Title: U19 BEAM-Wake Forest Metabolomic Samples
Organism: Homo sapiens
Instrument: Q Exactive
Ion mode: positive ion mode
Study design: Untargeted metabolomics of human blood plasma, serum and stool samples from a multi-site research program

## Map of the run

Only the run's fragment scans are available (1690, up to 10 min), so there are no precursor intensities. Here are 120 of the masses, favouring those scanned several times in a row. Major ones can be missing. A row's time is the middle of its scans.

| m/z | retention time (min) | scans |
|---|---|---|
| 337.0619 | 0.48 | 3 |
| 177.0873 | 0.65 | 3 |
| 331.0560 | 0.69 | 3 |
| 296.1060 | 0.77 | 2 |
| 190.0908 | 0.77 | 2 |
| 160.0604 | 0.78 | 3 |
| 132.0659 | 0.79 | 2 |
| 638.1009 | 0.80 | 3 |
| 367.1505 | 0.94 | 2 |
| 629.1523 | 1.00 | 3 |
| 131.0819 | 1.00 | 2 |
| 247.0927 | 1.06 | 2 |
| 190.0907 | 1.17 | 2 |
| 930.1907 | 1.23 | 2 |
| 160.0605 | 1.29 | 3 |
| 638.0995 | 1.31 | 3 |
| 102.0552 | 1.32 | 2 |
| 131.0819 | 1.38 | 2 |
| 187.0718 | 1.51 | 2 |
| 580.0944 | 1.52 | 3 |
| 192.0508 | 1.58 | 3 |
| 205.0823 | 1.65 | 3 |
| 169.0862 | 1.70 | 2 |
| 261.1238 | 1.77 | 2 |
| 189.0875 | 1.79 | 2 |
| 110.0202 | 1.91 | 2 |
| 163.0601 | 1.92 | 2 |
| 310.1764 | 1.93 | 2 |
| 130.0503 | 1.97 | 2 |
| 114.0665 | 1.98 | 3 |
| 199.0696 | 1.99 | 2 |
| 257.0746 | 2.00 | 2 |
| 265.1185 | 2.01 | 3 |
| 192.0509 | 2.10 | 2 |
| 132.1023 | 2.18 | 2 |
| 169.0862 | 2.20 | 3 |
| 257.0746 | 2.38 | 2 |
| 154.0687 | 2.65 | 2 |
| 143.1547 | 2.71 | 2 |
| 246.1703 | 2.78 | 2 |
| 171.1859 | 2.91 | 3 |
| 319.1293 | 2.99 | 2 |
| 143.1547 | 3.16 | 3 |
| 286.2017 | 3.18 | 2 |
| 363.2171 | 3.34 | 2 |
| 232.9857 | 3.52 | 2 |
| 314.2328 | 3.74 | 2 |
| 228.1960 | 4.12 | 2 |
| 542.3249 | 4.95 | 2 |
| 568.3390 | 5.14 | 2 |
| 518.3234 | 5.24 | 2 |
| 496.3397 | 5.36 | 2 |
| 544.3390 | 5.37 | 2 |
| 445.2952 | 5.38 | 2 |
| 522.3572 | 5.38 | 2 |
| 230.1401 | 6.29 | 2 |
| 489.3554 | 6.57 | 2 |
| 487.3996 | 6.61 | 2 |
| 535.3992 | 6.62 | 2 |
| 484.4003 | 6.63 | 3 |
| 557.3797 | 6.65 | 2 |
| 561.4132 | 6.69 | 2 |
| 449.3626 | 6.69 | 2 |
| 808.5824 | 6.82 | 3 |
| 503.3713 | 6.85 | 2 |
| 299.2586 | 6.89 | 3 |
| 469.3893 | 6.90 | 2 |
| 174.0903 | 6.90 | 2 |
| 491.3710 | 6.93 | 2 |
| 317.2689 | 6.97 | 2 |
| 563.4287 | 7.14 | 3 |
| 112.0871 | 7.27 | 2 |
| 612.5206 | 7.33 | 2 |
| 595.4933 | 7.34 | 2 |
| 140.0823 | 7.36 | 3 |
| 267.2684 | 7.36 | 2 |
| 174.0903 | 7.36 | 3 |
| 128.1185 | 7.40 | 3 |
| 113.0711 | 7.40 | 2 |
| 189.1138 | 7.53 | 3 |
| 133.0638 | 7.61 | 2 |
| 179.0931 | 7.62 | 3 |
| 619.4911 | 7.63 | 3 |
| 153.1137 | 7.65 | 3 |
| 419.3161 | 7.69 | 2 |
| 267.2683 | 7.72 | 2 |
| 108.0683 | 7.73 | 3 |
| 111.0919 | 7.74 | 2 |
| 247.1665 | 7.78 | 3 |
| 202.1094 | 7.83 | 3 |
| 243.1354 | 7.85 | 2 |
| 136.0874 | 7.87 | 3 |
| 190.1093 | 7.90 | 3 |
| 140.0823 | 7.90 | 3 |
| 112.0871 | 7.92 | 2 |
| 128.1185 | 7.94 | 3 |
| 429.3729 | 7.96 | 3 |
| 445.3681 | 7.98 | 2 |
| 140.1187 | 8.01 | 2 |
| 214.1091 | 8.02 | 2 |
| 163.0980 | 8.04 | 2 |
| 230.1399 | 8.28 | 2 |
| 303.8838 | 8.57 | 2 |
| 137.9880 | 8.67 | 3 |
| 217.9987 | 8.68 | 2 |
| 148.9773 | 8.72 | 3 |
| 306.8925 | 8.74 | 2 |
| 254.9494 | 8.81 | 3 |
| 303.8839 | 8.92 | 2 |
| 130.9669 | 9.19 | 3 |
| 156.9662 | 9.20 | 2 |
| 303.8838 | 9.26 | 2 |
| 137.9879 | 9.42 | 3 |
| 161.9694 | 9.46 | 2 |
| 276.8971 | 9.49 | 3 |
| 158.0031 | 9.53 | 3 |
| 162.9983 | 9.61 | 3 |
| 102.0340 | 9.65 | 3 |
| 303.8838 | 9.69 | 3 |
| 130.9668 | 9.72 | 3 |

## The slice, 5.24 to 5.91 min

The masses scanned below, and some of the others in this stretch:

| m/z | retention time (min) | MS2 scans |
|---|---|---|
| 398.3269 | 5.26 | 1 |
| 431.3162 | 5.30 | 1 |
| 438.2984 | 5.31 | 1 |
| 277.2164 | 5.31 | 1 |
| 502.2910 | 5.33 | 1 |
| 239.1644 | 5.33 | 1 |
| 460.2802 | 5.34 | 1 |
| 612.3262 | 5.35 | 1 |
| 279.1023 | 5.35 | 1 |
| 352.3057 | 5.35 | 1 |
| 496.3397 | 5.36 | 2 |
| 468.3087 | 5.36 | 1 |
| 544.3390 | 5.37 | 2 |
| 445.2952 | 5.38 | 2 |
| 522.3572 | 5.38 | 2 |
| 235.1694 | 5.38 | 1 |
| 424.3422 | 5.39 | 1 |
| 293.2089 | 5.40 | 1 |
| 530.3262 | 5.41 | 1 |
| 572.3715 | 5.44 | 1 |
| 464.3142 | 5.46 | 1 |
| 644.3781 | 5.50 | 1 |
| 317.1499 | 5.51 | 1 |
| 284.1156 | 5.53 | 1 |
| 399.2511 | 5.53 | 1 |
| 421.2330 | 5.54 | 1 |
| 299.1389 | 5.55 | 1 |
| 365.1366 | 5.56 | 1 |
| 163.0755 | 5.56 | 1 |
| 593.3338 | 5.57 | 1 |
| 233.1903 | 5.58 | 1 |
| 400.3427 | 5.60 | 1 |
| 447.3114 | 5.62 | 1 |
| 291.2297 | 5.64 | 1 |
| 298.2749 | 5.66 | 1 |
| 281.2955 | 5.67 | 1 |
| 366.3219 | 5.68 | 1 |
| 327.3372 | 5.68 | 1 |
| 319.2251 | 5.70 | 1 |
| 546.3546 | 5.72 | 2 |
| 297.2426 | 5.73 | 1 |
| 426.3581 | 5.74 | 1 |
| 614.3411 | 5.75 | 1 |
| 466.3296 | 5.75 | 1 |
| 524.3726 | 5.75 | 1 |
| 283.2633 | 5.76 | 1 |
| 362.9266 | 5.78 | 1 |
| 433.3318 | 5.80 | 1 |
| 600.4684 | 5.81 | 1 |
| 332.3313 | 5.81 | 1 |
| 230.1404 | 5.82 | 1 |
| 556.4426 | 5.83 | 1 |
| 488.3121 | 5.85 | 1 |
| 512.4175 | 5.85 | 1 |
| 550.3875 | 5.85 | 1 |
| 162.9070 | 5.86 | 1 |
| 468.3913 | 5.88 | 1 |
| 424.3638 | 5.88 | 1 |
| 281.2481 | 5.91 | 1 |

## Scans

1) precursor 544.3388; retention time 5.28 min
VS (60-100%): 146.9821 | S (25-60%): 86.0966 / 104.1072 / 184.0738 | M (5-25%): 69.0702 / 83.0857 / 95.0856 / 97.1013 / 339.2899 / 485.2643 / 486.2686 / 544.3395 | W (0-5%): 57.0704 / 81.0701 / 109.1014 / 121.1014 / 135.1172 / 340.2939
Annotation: Level 3: C26H52NO7P | [M+Na]+ | LPC 18:1 or isomer. Belongs to lysophosphatidylcholine.
Annotated peaks:
  81.0701: C6H9+
  83.0857: C6H11+
  86.0966: C5H12N+
  95.0856: C7H11+
  97.1013: C7H13+
  104.1072: C5H14NO+
  109.1014: C8H13+
  135.1172: C10H15+
  146.9821: C2H5NaO4P+
  339.2899: C21H39O3+
  485.2643: C23H43NaO7P+
  544.3395: precursor

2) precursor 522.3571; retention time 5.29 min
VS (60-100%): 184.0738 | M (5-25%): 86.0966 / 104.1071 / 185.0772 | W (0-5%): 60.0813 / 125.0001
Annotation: Elutes with scan 1, and together they fit one molecule, C26H52NO7P, as [M+Na]+ there and [M+H]+ here. lysophosphatidylcholine; LPC 18:1; C26H52NO7P; [M+H]+. Double-bond position and branching are not determined.
Annotated peaks:
  86.0966: C5H12N+
  104.1071: C5H14NO+
  125.0001: C2H6O4P+
  184.0738: C5H15NO4P+

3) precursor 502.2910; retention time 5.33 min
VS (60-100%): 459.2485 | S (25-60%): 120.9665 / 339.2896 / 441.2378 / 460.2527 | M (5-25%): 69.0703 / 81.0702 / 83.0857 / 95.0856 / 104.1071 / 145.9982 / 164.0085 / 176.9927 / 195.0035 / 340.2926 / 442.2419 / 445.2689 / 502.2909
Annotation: C23H46NNaO7P+; most likely C23H46NO7P as [M+Na]+. No structure assigned. Confidence 0.96. Likely class: Glycerophospholipids.
Annotated peaks:
  69.0703: C5H9+
  81.0702: C6H9+
  83.0857: C6H11+
  95.0856: C7H11+
  104.1071: C5H14NO+
  145.9982: C2H6NNaO3P+
  164.0085: C2H8NNaO4P+
  176.9927: C3H7NaO5P+
  195.0035: C3H9NaO6P+
  339.2896: C21H39O3+
  441.2378: C21H39NaO6P+
  445.2689: C21H43NaO6P+
  459.2485: C21H41NaO7P+
  502.2909: precursor

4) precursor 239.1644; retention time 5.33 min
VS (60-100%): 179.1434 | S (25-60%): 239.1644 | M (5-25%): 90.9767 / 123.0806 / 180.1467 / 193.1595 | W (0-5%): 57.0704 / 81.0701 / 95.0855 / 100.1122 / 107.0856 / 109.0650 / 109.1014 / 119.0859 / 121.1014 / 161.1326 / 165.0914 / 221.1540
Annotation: Ion formula C14H23O3+; adduct and structure open. Confidence 1.00.
Annotated peaks:
  123.0806: C8H11O+
  161.1326: C12H17+
  179.1434: C12H19O+
  193.1595: C13H21O+
  239.1644: precursor

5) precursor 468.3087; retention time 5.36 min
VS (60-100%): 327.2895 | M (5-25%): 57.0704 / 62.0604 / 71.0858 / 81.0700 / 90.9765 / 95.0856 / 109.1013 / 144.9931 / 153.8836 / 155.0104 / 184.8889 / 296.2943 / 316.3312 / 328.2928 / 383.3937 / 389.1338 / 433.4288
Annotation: lysophosphatidylethanolamine; LPE 17:0; C22H46NO7P; [M+H]+.
Annotated peaks:
  57.0704: C4H9+
  62.0604: C2H8NO+
  71.0858: C5H11+
  81.0700: C6H9+
  95.0856: C7H11+
  109.1013: C8H13+
  155.0104: C3H8O5P+
  327.2895: C20H39O3+

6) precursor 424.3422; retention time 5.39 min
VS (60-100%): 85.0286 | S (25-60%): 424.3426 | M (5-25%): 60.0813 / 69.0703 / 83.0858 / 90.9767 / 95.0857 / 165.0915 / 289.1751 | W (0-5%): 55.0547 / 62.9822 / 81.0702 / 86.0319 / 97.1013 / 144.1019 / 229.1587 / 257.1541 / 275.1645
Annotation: Ion formula C25H46NO4+; adduct and structure open. Confidence 1.00. Likely class: Fatty Acyls.
Annotated peaks:
  60.0813: C3H10N+
  69.0703: C5H9+
  81.0702: C6H9+
  83.0858: C6H11+
  85.0286: C4H5O2+
  95.0857: C7H11+
  165.0915: C10H13O2+
  424.3426: precursor

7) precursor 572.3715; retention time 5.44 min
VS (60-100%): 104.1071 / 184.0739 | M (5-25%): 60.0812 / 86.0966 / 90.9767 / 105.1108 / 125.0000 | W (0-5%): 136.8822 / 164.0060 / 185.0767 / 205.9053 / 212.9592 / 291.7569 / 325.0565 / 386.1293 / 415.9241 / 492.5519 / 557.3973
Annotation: Lipid: LPC 22:4 (C30H54NO7P, [M+H]+).
Annotated peaks:
  60.0812: C3H10N+
  86.0966: C5H12N+
  104.1071: C5H14NO+
  125.0000: C2H6O4P+
  184.0739: C5H15NO4P+

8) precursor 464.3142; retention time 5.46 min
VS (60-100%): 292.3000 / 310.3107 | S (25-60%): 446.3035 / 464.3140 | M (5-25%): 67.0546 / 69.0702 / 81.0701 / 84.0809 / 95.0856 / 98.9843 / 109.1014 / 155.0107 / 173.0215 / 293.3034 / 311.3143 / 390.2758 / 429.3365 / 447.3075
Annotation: C23H47NO6P+; most likely C23H46NO6P as [M+H]+. No structure assigned. Confidence 0.97. Likely class: Glycerophospholipids.
Annotated peaks:
  67.0546: C5H7+
  69.0702: C5H9+
  81.0701: C6H9+
  84.0809: C5H10N+
  95.0856: C7H11+
  98.9843: H4O4P+
  109.1014: C8H13+
  155.0107: C3H8O5P+
  173.0215: C3H10O6P+
  292.3000: C20H38N+
  310.3107: C20H40NO+
  446.3035: C23H45NO5P+
  464.3140: precursor
Ranked candidates for C23H46NO6P [M+H]+:
  13% CCCCCC=CCC=CCCCCCCCCNCCOP(=O)(O)OCC(O)CO (in silico)
  87% other

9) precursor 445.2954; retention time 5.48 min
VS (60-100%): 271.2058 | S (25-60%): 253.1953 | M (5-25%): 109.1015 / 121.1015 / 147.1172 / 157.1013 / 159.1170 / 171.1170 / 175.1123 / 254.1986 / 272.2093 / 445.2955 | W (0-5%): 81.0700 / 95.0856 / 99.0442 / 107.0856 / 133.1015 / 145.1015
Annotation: C27H41O5+; most likely C27H40O5 as [M+H]+. No structure assigned. Confidence 0.98. Likely class: Steroids and steroid derivatives.
Annotated peaks:
  99.0442: C5H7O2+
  107.0856: C8H11+
  109.1015: C8H13+
  121.1015: C9H13+
  133.1015: C10H13+
  145.1015: C11H13+
  147.1172: C11H15+
  157.1013: C12H13+
  159.1170: C12H15+
  171.1170: C13H15+
  175.1123: C12H15O+
  253.1953: C19H25+
  271.2058: C19H27O+
  445.2955: precursor

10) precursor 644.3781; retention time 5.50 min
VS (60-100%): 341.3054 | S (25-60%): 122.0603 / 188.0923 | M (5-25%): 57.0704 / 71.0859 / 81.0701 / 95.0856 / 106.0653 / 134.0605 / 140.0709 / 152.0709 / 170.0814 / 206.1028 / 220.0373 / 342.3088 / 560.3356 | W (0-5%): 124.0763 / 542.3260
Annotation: C29H59NO12P+; most likely C29H58NO12P as [M+H]+. No structure assigned. Confidence 0.92. Likely class: Glycerophospholipids.
Annotated peaks:
  57.0704: C4H9+
  71.0859: C5H11+
  81.0701: C6H9+
  95.0856: C7H11+
  106.0653: C7H8N+
  122.0603: C7H8NO+
  124.0763: C7H10NO+
  134.0605: C8H8NO+
  140.0709: C7H10NO2+
  152.0709: C8H10NO2+
  170.0814: C8H12NO3+
  188.0923: C8H14NO4+
  206.1028: C8H16NO5+
  220.0373: C7H11NO5P+
  341.3054: C21H41O3+
  542.3260: C28H49NO7P+
  560.3356: C28H51NO8P+
Ranked candidates for C29H58NO12P [M+H]+:
  19% CCCCCCCCCCCCCCCCCC(=O)OCC(O)COP(=O)(O)OCCNCC1(O)OCC(O)C(O)C1O
  15% CCCCCCCCCCCCCCCCCC(=O)OC(CO)COP(=O)(O)OCCNCC1(O)OCC(O)C(O)C1O
  66% other

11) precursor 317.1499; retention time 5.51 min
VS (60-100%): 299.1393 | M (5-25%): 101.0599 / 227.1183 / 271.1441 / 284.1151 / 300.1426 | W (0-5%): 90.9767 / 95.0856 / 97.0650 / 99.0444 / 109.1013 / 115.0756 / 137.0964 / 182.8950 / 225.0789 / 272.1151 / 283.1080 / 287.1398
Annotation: Ion formula probably C17H21N2O4+. Confidence 0.53.
Annotated peaks:
  97.0650: C6H9O+
  101.0599: C5H9O2+
  109.1013: C8H13+
  227.1183: C14H15N2O+
  271.1441: C16H19N2O2+
  283.1080: C16H15N2O3+
  287.1398: C16H19N2O3+
  299.1393: C17H19N2O3+

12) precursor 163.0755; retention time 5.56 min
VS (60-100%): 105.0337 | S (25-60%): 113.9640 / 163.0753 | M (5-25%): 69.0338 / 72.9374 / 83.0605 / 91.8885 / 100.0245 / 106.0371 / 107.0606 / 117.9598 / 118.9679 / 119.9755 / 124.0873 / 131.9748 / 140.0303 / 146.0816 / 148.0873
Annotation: Ion formula C10H11O2+; adduct and structure open. May be an in-source fragment. Confidence 0.94.
Annotated peaks:
  69.0338: C4H5O+
  105.0337: C7H5O+
  163.0753: precursor

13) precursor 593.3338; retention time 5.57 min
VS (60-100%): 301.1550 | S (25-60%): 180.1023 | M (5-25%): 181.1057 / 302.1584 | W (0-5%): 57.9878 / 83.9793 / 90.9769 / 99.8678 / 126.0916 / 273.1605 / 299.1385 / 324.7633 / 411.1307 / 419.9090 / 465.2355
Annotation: Ion formula C33H45N4O6+; adduct and structure open. Confidence 1.00. Likely class: Tetrapyrroles and derivatives.
Annotated peaks:
  180.1023: C10H14NO2+
  301.1550: C17H21N2O3+

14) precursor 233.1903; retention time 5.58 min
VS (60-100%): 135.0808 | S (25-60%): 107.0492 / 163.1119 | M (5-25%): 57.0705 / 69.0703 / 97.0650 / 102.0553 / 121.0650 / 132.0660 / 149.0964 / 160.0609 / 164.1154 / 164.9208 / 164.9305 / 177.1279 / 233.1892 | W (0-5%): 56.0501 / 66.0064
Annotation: Ion formula C16H25O+; adduct and structure open. Confidence 0.99.
Annotated peaks:
  57.0705: C4H9+
  69.0703: C5H9+
  97.0650: C6H9O+
  107.0492: C7H7O+
  121.0650: C8H9O+
  135.0808: C9H11O+
  149.0964: C10H13O+
  163.1119: C11H15O+
  177.1279: C12H17O+
  233.1892: precursor

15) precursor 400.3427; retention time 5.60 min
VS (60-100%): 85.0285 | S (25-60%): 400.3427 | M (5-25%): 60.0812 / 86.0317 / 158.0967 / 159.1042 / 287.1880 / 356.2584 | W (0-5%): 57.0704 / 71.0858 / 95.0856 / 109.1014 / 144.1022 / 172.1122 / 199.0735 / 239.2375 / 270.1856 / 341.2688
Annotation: Level 3: CAR 16:0 | C23H45NO4 | [M+H]+.
Annotated peaks:
  60.0812: C3H10N+
  85.0285: C4H5O2+
  158.0967: C11H12N+
  341.2688: C20H37O4+
  400.3427: precursor

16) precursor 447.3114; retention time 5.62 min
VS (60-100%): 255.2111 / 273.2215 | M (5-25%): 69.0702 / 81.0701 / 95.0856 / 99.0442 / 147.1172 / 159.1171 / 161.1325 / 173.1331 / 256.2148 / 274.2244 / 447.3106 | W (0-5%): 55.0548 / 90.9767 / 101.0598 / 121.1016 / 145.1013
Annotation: C27H43O5+; most likely C27H42O5 as [M+H]+. No structure assigned. Confidence 0.95.
Annotated peaks:
  55.0548: C4H7+
  69.0702: C5H9+
  81.0701: C6H9+
  95.0856: C7H11+
  99.0442: C5H7O2+
  101.0598: C5H9O2+
  121.1016: C9H13+
  145.1013: C11H13+
  147.1172: C11H15+
  159.1171: C12H15+
  161.1325: C12H17+
  173.1331: C13H17+
  255.2111: C19H27+
  273.2215: C19H29O+
  447.3106: precursor

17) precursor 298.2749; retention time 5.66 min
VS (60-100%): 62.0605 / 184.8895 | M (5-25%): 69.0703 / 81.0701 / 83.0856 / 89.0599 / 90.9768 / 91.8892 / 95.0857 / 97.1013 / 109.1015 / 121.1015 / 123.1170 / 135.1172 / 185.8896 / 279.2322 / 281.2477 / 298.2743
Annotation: Fragments are those of a N-acylethanolamine. Mass fits NAE 16:1, C18H35NO2, as [M+H]+.
Annotated peaks:
  62.0605: C2H8NO+
  69.0703: C5H9+
  81.0701: C6H9+
  83.0856: C6H11+
  95.0857: C7H11+
  97.1013: C7H13+
  109.1015: C8H13+
  121.1015: C9H13+
  123.1170: C9H15+
  135.1172: C10H15+
  281.2477: C18H33O2+
  298.2743: precursor

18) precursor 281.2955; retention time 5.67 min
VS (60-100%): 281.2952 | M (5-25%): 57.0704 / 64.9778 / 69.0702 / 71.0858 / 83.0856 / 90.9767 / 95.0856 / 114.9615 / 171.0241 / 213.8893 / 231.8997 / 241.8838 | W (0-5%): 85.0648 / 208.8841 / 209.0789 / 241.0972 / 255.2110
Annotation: Small ions: 95.0856 C7H11+, 83.0856 C6H11+, 71.0858 C5H11+, 69.0702 C5H9+, 57.0704 C4H9+.

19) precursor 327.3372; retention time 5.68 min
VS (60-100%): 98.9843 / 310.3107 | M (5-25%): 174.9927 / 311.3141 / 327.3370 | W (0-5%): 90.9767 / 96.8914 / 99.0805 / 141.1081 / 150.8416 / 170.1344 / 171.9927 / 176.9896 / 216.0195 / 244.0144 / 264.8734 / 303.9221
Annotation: Ion formula C20H43N2O+; adduct and structure open. A better scan would help confirm this. Much of the strong signal is not assigned to this ion.

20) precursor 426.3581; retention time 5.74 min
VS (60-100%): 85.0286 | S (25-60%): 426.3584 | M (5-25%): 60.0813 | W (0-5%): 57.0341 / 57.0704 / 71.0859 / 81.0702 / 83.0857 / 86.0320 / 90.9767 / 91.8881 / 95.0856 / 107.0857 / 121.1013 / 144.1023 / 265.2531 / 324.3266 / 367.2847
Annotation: Ion formula C25H48NO4+; adduct and structure open. Confidence 1.00. Likely class: Fatty Acyls.
Annotated peaks:
  60.0813: C3H10N+
  85.0286: C4H5O2+
  426.3584: precursor

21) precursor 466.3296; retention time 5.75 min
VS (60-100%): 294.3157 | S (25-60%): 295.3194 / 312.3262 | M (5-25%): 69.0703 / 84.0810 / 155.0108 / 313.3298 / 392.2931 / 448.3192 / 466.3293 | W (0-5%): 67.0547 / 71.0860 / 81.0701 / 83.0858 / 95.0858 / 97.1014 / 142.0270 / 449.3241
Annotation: C23H49NO6P+; most likely C23H48NO6P as [M+H]+. No structure assigned. Confidence 0.97. Likely class: Glycerophospholipids.
Annotated peaks:
  67.0547: C5H7+
  69.0703: C5H9+
  71.0860: C5H11+
  83.0858: C6H11+
  84.0810: C5H10N+
  155.0108: C3H8O5P+
  294.3157: C20H40N+
  312.3262: C20H42NO+
  392.2931: C20H43NO4P+
  448.3192: C23H47NO5P+
  466.3293: precursor

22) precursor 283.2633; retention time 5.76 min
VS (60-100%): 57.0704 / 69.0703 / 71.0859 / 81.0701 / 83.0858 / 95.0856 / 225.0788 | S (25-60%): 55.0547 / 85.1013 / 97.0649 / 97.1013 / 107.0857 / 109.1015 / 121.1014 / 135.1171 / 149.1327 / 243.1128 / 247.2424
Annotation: C18H34O2, [M+H]+: FA 18:1 or an isomer (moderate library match). The chain is known only by its carbons and double bonds. Class: fatty acid.
Annotated peaks:
  55.0547: C4H7+
  57.0704: C4H9+
  69.0703: C5H9+
  71.0859: C5H11+
  81.0701: C6H9+
  83.0858: C6H11+
  85.1013: C6H13+
  95.0856: C7H11+
  97.0649: C6H9O+
  97.1013: C7H13+
  107.0857: C8H11+
  109.1015: C8H13+
  121.1014: C9H13+
  135.1171: C10H15+
  149.1327: C11H17+
  247.2424: C18H31+

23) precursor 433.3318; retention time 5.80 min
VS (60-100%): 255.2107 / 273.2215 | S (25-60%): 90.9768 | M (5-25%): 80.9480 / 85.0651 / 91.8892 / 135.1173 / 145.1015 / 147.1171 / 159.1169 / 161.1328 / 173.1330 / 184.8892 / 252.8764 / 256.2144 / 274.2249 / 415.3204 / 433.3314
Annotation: C27H45O4+; most likely C27H44O4 as [M+H]+. No structure assigned. Confidence 0.95.
Annotated peaks:
  85.0651: C5H9O+
  135.1173: C10H15+
  145.1015: C11H13+
  147.1171: C11H15+
  159.1169: C12H15+
  161.1328: C12H17+
  173.1330: C13H17+
  255.2107: C19H27+
  273.2215: C19H29O+
  415.3204: C27H43O3+
  433.3314: precursor
Ranked candidates for C27H44O4 [M+H]+:
  6% Barbourgenin, CC1C2C(CC3C4CCC5CC(O)CCC5(C)C4CCC32C)OC12CCC(CO)CO2
  5% CC1COC(C2(O)OC3CC4C5CCC6CC(O)CCC6(C)C5CCC4(C)C3C2C)C1
  89% other

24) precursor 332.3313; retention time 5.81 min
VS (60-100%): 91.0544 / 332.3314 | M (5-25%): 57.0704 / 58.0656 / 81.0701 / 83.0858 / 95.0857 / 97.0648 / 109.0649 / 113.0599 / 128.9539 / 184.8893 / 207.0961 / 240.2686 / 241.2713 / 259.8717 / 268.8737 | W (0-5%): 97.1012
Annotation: Ion formula C23H42N+; adduct and structure open. Confidence 1.00. Likely class: Benzene and substituted derivatives.
Annotated peaks:
  57.0704: C4H9+
  58.0656: C3H8N+
  81.0701: C6H9+
  83.0858: C6H11+
  91.0544: C7H7+
  95.0857: C7H11+
  97.1012: C7H13+
  240.2686: C16H34N+
  332.3314: precursor

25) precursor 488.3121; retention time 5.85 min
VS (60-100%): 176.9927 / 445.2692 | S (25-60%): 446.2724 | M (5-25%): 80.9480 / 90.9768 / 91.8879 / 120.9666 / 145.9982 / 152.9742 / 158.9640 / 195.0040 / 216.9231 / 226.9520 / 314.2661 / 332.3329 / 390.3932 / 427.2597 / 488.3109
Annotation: Tentatively the lipid LPE O-18:1 (C23H48NO6P, [M+Na]+). Another ion of the same compound would help confirm this. Confidence 0.58.
Annotated peaks:
  145.9982: C2H6NNaO3P+
  176.9927: C3H7NaO5P+
  195.0040: C3H9NaO6P+
  427.2597: C21H41NaO5P+
  445.2692: C21H43NaO6P+
  488.3109: precursor

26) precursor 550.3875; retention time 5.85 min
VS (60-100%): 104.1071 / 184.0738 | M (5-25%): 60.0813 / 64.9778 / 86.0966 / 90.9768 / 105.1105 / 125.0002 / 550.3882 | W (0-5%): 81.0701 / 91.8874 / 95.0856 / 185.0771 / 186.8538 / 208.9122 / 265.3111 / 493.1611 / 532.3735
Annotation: lysophosphatidylcholine; LPC 20:1; C28H56NO7P; [M+H]+.
Annotated peaks:
  60.0813: C3H10N+
  86.0966: C5H12N+
  95.0856: C7H11+
  104.1071: C5H14NO+
  125.0002: C2H6O4P+
  184.0738: C5H15NO4P+
  550.3882: precursor

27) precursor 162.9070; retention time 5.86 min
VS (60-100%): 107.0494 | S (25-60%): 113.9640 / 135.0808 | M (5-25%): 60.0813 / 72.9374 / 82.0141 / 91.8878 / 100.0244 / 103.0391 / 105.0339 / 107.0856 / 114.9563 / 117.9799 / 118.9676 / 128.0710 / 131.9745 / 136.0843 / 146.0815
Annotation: No annotation.

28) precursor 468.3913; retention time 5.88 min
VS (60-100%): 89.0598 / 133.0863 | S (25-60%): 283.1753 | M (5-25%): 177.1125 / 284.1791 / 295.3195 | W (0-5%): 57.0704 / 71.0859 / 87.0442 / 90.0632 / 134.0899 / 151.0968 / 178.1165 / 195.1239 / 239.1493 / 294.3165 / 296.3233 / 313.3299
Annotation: C24H54NO7+; most likely C24H50O7 as [M+NH4]+. No structure assigned. Confidence 0.90. Likely class: Organooxygen compounds.
Annotated peaks:
  283.1753: C12H27O7+
Ranked candidates for C24H50O7 [M+NH4]+:
  15% Hexaethylene glycol monododecyl ether, CCCCCCCCCCCCOCCOCCOCCOCCOCCOCCO
  5% CCCCCCCCCCC(C)OCCOCCOCCOCCOCCOCCO (in silico)
  4% CCCCCCCC(CCCC)OCCOCCOCCOCCOCCOCCO
  76% other

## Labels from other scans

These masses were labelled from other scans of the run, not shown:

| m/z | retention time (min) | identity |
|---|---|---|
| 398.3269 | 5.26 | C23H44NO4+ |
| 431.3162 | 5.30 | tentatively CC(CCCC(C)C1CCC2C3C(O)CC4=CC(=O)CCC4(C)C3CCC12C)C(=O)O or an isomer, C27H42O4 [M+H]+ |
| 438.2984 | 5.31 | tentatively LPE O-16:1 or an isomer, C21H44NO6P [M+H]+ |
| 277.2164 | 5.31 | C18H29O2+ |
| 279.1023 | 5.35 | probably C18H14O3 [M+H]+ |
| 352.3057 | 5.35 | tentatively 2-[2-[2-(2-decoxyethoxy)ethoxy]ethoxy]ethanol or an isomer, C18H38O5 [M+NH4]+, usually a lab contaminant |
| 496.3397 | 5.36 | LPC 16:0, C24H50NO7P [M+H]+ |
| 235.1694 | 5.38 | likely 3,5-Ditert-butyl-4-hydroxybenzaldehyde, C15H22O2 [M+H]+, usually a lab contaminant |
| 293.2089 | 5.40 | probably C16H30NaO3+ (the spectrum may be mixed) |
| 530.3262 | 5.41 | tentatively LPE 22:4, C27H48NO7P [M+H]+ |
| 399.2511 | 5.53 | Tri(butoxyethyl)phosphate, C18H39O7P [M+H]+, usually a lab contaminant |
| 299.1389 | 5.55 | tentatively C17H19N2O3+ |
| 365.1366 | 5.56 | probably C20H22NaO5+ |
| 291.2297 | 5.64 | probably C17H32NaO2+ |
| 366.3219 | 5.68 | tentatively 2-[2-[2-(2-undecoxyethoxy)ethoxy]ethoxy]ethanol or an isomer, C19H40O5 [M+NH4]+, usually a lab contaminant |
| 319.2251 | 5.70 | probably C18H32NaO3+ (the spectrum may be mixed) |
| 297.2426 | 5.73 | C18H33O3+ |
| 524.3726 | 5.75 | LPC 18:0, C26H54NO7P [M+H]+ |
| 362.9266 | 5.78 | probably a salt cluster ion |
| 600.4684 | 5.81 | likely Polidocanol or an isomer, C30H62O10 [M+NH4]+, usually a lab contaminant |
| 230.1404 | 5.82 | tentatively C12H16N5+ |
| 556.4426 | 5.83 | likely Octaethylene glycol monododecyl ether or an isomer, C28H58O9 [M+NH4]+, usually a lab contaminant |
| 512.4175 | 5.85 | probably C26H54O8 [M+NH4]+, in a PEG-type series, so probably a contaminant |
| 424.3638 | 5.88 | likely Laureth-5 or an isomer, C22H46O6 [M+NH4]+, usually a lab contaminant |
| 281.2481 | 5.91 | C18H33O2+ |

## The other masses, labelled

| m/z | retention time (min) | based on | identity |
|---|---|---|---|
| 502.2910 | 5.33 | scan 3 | probably C23H46NO7P [M+Na]+ |
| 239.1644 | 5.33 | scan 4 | C14H23O3+ |
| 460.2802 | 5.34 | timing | probably [M+Na]+ of the molecule that gives 438.2984 (tentatively LPE O-16:1 or an isomer) |
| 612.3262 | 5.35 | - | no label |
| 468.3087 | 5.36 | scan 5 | LPE 17:0, C22H46NO7P [M+H]+ |
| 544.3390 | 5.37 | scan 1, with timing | probably [M+Na]+ of the molecule that gives 522.3572 (LPC 18:1) |
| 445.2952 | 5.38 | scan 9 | probably C27H40O5 [M+H]+ |
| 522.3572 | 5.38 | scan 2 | LPC 18:1, C26H52NO7P [M+H]+ |
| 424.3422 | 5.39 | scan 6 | C25H46NO4+ |
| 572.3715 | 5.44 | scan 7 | LPC 22:4, C30H54NO7P [M+H]+ |
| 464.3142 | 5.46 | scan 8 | probably C23H46NO6P [M+H]+ |
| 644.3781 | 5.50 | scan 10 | probably C29H58NO12P [M+H]+ |
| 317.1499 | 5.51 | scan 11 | tentatively C17H21N2O4+ |
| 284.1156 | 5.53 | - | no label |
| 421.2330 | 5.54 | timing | probably [M+Na]+ of the molecule that gives 399.2511 (Tri(butoxyethyl)phosphate), usually a lab contaminant |
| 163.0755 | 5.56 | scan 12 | C10H11O2+ |
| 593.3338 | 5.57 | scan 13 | C33H45N4O6+ |
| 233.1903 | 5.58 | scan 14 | C16H25O+ |
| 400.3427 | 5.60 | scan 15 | CAR 16:0, C23H45NO4 [M+H]+ |
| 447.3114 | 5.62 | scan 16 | probably C27H42O5 [M+H]+ |
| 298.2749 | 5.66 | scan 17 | NAE 16:1, C18H35NO2 [M+H]+ |
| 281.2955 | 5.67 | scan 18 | no label |
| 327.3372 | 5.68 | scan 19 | probably C20H43N2O+ (the spectrum may be mixed) |
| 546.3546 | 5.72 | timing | probably [M+Na]+ of the molecule that gives 524.3726 (LPC 18:0) |
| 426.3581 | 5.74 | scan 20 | C25H48NO4+ |
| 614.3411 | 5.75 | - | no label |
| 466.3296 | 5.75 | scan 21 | probably C23H48NO6P [M+H]+ |
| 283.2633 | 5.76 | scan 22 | tentatively FA 18:1 or an isomer, C18H34O2 [M+H]+ |
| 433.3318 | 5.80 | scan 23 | probably C27H44O4 [M+H]+ |
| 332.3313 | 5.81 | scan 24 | C23H42N+ |
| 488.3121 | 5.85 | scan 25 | tentatively LPE O-18:1, C23H48NO6P [M+Na]+ |
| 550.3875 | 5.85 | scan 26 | LPC 20:1, C28H56NO7P [M+H]+ |
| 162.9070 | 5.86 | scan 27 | no label |
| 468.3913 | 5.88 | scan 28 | probably C24H50O7 [M+NH4]+, in a PEG-type series, so probably a contaminant |

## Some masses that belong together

- At 5.31 min, 2 masses probably come from one molecule, tentatively LPE O-16:1 or an isomer (C21H44NO6P): 438.2984 [M+H]+ and 460.2802 [M+Na]+.
- At 5.38 min, 2 masses probably come from one molecule, LPC 18:1 (C26H52NO7P): 522.3572 [M+H]+ and 544.3390 [M+Na]+.
- At 5.53 min, 2 masses probably come from one molecule, Tri(butoxyethyl)phosphate (C18H39O7P), usually a lab contaminant: 399.2511 [M+H]+ and 421.2330 [M+Na]+.
- At 5.75 min, 2 masses probably come from one molecule, LPC 18:0 (C26H54NO7P): 524.3726 [M+H]+ and 546.3546 [M+Na]+.